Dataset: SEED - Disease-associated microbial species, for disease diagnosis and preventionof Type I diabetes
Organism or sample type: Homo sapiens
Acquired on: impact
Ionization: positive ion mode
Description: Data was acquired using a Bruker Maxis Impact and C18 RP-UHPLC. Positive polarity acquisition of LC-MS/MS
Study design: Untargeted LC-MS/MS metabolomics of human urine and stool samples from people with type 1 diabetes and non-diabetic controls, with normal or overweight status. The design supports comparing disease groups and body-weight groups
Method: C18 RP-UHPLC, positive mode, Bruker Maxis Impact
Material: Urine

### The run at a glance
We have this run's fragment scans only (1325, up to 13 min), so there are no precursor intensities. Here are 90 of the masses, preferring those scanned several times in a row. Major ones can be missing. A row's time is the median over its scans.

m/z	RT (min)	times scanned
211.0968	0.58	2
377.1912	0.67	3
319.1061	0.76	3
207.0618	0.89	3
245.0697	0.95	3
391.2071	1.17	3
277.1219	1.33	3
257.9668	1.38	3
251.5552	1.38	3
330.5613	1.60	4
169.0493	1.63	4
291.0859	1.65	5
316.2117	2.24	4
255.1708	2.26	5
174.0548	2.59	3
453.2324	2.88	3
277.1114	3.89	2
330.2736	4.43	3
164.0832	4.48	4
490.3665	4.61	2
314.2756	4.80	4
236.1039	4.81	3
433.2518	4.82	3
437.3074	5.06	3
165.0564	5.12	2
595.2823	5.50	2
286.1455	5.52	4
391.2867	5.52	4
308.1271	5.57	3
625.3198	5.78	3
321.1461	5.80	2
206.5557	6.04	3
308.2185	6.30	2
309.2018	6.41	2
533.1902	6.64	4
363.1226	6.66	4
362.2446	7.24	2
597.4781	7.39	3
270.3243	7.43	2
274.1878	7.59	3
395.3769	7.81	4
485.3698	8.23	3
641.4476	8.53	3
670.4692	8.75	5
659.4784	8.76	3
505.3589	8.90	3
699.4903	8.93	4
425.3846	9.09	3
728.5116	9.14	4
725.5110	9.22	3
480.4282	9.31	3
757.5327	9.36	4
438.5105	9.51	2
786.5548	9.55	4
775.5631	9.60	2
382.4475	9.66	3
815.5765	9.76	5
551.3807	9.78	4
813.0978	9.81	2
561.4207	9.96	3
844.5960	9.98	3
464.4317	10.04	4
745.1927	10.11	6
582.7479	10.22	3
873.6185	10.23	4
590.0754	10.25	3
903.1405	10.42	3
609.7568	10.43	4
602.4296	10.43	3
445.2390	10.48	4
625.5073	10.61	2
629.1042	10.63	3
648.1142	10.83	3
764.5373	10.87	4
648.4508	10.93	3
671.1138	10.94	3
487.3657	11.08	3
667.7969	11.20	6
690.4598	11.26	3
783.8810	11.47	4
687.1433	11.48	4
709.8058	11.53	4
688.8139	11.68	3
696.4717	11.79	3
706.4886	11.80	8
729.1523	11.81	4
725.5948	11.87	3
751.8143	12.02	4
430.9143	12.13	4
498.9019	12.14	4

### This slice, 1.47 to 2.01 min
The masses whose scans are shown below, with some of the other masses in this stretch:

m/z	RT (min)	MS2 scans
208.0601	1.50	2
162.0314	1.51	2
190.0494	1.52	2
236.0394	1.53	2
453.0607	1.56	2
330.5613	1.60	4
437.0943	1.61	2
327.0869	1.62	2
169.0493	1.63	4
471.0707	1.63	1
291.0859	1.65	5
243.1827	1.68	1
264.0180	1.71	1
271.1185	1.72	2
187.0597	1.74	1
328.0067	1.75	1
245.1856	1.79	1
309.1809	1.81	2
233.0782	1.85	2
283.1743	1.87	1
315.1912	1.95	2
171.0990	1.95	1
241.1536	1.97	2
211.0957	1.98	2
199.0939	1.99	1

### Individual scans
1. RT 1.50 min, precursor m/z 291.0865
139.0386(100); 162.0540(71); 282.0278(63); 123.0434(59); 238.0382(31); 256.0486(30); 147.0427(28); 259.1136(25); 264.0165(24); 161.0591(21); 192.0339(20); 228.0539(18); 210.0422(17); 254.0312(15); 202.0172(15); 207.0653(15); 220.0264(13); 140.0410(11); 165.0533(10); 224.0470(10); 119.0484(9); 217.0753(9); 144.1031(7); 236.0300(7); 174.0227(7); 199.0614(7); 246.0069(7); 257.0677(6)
Likely epicatechin, Oc1cc(O)c2c(c1)OC(c1ccc(O)c(O)c1)C(O)C2 or a close isomer (C15H14O6, [M+H]+). (p = 0.79). Likely class: Flavonoids.
Fragment ions:
  207.0653 C11H11O4+ (C4H4O2 lost)
  199.0614 C9H11O5+ (C6H4O lost)
  165.0533 C9H9O3+ (C6H6O3 lost)
  161.0591 C10H9O2+ (C5H6O4 lost)
  147.0427 C9H7O2+ (C6H8O4 lost)
  139.0386 C7H7O3+ (C8H8O3 lost)
  123.0434 C7H7O2+ (C8H8O4 lost)
  119.0484 C8H7O+ (C7H8O5 lost)
Chance of each structure for C15H14O6 [M+H]+:
  epicatechin, Oc1cc(O)c2c(c1)OC(c1ccc(O)c(O)c1)C(O)C2 49%
  Oc1cc(O)c(CC2OC2c2ccc(O)c(O)c2)c(O)c1 9%
  2-(2,3-dihydroxyphenyl)-3,4-dihydro-2H-chromene-3,5,7-triol, Oc1cc(O)c2c(c1)OC(c1cccc(O)c1O)C(O)C2 5%
  none of these 37%

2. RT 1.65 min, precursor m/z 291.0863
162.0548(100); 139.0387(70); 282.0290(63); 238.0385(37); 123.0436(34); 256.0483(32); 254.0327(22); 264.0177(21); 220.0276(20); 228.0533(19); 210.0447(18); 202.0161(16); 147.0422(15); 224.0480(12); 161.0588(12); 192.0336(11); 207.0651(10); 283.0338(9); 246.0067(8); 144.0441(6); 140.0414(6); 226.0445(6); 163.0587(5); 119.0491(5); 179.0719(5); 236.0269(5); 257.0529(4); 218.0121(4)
Ion formula C15H15O6+; adduct and structure open. Some main peaks are unassigned, so the spectrum may be mixed.

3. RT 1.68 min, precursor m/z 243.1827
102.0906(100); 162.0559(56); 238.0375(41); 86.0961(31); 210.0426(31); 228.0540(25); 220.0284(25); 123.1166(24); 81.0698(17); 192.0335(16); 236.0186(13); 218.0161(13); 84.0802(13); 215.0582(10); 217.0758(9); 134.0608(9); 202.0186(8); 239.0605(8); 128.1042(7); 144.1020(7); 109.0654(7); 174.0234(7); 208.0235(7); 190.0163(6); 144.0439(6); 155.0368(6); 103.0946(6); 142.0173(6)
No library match. No confident formula. Fragments with one fitting formula: 86.0961 C5H12N+, 84.0802 C5H10N+.

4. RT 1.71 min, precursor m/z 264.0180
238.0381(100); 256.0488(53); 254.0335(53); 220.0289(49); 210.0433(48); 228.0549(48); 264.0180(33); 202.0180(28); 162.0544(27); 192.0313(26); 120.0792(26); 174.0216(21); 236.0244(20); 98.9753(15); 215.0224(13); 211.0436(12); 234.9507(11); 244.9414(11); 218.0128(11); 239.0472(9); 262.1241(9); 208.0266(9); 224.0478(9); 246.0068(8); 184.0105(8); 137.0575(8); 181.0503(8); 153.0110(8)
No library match. No confident formula. Mass differences fit CO to 236.0244, CO2 to 220.0289, CH2O2 to 218.0128.

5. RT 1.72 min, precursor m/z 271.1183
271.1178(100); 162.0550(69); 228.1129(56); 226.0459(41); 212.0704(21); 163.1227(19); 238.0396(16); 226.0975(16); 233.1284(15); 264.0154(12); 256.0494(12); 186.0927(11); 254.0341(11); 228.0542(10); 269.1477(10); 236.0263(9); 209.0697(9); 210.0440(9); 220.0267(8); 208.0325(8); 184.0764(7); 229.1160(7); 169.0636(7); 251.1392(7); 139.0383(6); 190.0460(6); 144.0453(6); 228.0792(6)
Ion formula C14H15N4O2+; adduct and structure open. This scan alone may not settle the call. (p = 0.90).
Fragment ions:
  271.1178 C14H15N4O2+ precursor
  228.1129 C13H14N3O+ (HNCO lost)
  228.0792 C12H10N3O2+ (C2H5N lost)
  226.0975 C13H12N3O+ (CH3NO lost)
  212.0704 C13H10NO2+ (CH5N3 lost)
  209.0697 C13H9N2O+ (CH6N2O lost)
  186.0927 C12H12NO+ (C2H3N3O lost)
  184.0764 C12H10NO+ (C2H5N3O lost)
  162.0550 C9H8NO2+ (C5H7N3 lost)
  144.0453 C9H6NO+ (C5H9N3O lost)

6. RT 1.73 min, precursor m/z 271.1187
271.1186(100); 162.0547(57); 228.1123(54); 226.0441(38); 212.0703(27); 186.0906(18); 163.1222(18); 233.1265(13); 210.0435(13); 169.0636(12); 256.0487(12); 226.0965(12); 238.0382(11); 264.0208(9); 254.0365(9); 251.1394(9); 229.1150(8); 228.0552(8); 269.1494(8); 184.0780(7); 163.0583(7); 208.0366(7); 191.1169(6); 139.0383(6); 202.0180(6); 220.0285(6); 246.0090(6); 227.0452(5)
Best ion formula, uncertain: C14H15N4O2+. This scan alone may not settle the call. (p = 0.88).
Fragment ions:
  271.1186 C14H15N4O2+ precursor
  228.1123 C13H14N3O+ (HNCO lost)
  226.0965 C13H12N3O+ (CH3NO lost)
  212.0703 C13H10NO2+ (CH5N3 lost)
  186.0906 C12H12NO+ (C2H3N3O lost)
  184.0780 C12H10NO+ (C2H5N3O lost)
  162.0547 C9H8NO2+ (C5H7N3 lost)

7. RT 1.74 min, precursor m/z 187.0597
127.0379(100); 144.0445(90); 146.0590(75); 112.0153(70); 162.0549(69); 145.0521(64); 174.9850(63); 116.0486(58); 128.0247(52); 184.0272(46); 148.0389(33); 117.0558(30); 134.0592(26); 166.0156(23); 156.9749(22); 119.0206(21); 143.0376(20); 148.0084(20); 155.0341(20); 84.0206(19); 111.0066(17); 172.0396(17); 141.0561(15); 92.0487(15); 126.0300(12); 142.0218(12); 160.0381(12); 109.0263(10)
Best ion formula, uncertain: C8H11O5+. This scan alone may not settle the call. Some main peaks are unassigned, so the spectrum may be mixed.

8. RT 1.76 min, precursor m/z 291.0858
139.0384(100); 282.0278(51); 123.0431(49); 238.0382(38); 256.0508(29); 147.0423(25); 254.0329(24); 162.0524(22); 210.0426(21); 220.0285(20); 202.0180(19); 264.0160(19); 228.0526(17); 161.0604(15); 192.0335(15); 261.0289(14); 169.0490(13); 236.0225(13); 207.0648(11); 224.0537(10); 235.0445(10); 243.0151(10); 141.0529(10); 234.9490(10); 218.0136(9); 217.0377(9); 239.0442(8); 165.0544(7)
Likely epicatechin, Oc1cc(O)c2c(c1)OC(c1ccc(O)c(O)c1)C(O)C2 or a close isomer (C15H14O6, [M+H]+). Some main peaks are unassigned, so the spectrum may be mixed.

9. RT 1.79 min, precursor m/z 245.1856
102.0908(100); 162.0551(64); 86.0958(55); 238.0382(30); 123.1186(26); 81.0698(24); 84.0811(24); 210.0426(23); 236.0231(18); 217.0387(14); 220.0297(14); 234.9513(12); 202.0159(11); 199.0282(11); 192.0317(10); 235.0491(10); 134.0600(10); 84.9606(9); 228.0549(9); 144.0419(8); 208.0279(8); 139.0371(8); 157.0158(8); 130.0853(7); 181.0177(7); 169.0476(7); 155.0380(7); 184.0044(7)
C12H25N2O3+; most likely C12H24N2O3 as [M+H]+. No structure assigned. (p = 0.82). Likely class: Carboxylic acids and derivatives. This scan alone may not settle the call.
Fragment ions:
  134.0600 C8H8NO+
  130.0853 C6H12NO2+ (C6H13NO lost)
  123.1186 C9H15+ (C3H10N2O3 lost)
  102.0908 C5H12NO+ (C7H13NO2 lost)
  86.0958 C5H12N+ (C7H13NO3 lost)
  84.0811 C5H10N+ (C7H15NO3 lost)
  81.0698 C6H9+ (C6H16N2O3 lost)
Chance of each structure for C12H24N2O3 [M+H]+:
  Isoleucylisoleucine, CCC(C)C(N)C(=O)NC(C(=O)O)C(C)CC 9%
  H-Leu-Ile-OH, CCC(C)C(NC(=O)C(N)CC(C)C)C(=O)O 3%
  none of these 88%

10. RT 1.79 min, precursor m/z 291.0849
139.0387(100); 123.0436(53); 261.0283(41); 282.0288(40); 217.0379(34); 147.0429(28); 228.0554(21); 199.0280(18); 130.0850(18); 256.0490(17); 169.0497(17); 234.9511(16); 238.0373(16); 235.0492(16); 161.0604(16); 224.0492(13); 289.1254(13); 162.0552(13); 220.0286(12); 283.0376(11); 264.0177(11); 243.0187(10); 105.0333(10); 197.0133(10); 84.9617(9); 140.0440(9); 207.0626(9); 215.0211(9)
Best ion formula, uncertain: C15H15O6+. Some main peaks are unassigned, so the spectrum may be mixed.

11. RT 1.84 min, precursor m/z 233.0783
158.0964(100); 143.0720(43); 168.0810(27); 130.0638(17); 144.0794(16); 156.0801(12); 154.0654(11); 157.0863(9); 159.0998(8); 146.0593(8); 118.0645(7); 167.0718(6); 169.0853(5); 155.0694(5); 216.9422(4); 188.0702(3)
Best ion formula, uncertain: C11H14NaO4+. Another ion of the same compound would help confirm this. Some main peaks are unassigned, so the spectrum may be mixed.

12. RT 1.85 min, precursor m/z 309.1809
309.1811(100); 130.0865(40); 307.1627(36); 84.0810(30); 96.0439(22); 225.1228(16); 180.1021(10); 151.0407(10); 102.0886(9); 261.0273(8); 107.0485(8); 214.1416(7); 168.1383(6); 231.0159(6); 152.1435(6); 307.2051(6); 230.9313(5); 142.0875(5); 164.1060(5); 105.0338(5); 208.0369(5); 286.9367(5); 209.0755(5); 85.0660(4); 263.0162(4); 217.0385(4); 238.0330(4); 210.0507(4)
Best ion formula, uncertain: C16H25N2O4+. This spectrum alone may not be enough to confirm it. (p = 0.59).
Fragment ions:
  309.1811 C16H25N2O4+ precursor
  225.1228 C11H17N2O3+ (C5H8O lost)
  214.1416 C11H20NO3+ (C5H5NO lost)
  180.1021 C10H14NO2+ (C6H11NO2 lost)
  168.1383 C10H18NO+ (C6H7NO3 lost)
  164.1060 C10H14NO+ (C6H11NO3 lost)
  152.1435 C10H18N+ (C6H7NO4 lost)
  151.0407 C8H7O3+ (C8H18N2O lost)
  142.0875 C7H12NO2+ (C9H13NO2 lost)
  130.0865 C6H12NO2+ (C10H13NO2 lost)
  107.0485 C7H7O+
  105.0338 C7H5O+
  96.0439 C5H6NO+
  85.0660 C5H9O+
  84.0810 C5H10N+

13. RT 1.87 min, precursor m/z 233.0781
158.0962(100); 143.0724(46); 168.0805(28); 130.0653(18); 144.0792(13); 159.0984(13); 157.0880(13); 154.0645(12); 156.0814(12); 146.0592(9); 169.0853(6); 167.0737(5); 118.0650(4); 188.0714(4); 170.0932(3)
Best ion formula, uncertain: C11H14NaO4+. Another ion of the same compound would help confirm this. Some main peaks are unassigned, so the spectrum may be mixed.

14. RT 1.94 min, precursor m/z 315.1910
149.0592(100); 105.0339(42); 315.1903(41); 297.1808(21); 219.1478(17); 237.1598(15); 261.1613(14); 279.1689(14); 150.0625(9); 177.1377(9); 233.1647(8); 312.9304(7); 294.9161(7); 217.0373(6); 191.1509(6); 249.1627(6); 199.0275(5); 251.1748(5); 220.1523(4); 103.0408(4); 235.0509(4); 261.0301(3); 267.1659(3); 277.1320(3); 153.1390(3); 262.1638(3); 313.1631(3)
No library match. No confident formula. Mass differences fit H2O to 297.1808, 2 H2O to 279.1689.

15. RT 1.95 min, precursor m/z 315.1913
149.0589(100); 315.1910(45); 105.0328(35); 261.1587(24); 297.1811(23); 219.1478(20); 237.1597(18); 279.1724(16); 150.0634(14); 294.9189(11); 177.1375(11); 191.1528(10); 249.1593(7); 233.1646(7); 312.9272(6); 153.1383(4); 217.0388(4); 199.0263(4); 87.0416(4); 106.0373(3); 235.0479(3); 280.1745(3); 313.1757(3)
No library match. No confident formula. Mass differences fit H2O to 297.1811, 3 H2O to 261.1587.

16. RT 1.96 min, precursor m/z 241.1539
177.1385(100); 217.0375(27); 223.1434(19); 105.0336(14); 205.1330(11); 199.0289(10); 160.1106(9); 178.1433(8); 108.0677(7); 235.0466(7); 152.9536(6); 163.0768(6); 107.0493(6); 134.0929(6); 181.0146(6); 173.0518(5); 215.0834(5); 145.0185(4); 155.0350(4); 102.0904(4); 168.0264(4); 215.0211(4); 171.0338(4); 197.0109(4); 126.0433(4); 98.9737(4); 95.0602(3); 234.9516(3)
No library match. Candidate ion formulas, none certain: C12H21N2O3+ 0.75. The first would be C12H20N2O3 as [M+H]+. Under C12H21N2O3+: assigned product ions: 223.1434 C12H19N2O2+, 205.1330 C12H17N2O+, 177.1385 C11H17N2+, 163.0768 C10H11O2+, 160.1106 C11H14N+, 107.0493 C7H7O+, 105.0336 C7H5O+. Mass differences fit H2O to 223.1434, 2 H2O to 205.1330, CH2O2 + H2O to 177.1385.

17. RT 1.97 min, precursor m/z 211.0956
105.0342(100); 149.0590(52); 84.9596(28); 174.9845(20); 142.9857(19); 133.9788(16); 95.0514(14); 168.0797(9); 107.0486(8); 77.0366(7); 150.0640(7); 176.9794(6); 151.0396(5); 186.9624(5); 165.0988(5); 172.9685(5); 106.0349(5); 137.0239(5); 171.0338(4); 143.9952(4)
[M+H]+ of C11H14O4; best candidate, uncertain: 2-(2-Hydroxyethoxy)ethyl benzoate, O=C(OCCOCCO)c1ccccc1. (p = 0.68). Likely class: Benzene and substituted derivatives. This scan alone may not settle the call.
Fragment ions:
  151.0396 C8H7O3+ (C3H8O lost)
  149.0590 C9H9O2+ (C2H6O2 lost)
  137.0239 C7H5O3+ (C4H10O lost)
  107.0486 C7H7O+ (C4H8O3 lost)
  105.0342 C7H5O+ (C4H10O3 lost)
Chance of each structure for C11H14O4 [M+H]+:
  2-(2-Hydroxyethoxy)ethyl benzoate, O=C(OCCOCCO)c1ccccc1 68%
  none of these 32%

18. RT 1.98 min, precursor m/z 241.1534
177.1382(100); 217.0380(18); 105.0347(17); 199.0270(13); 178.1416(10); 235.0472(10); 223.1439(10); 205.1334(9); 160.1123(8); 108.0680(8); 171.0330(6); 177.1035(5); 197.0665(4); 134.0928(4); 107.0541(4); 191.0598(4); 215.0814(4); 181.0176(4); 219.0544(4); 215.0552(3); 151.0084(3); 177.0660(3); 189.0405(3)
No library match. Candidate ion formulas, none certain: C12H21N2O3+ 0.49. Mass differences fit CH2O2 + H2O to 177.1382.

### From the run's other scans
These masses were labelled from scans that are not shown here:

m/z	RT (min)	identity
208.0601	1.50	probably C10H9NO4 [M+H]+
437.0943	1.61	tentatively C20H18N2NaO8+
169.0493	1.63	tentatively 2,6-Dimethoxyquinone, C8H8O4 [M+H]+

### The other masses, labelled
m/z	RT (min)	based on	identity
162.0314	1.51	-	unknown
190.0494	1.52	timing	probably [M+H-H2O]+ of the molecule that gives 208.0601 (C10H9NO4)
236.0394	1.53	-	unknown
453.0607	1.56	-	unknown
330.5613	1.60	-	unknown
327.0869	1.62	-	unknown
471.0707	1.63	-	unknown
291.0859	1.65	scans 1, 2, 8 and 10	likely epicatechin or an isomer, C15H14O6 [M+H]+
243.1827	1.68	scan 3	unknown
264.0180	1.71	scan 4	unknown
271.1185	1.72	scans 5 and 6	probably C14H15N4O2+
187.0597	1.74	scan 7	tentatively C8H11O5+ (the spectrum may be mixed)
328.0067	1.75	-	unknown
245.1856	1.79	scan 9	probably C12H24N2O3 [M+H]+
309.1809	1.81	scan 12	tentatively C16H25N2O4+
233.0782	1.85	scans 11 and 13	tentatively C11H14NaO4+ (the spectrum may be mixed)
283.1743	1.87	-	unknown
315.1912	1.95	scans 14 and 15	unknown
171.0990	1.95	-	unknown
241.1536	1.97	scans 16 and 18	unknown
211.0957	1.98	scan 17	tentatively 2-(2-Hydroxyethoxy)ethyl benzoate, C11H14O4 [M+H]+, usually a lab contaminant
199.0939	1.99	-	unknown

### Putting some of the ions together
- At 1.50 min, 2 masses probably come from one molecule, C10H9NO4: 208.0601 [M+H]+ and 190.0494 [M+H-H2O]+.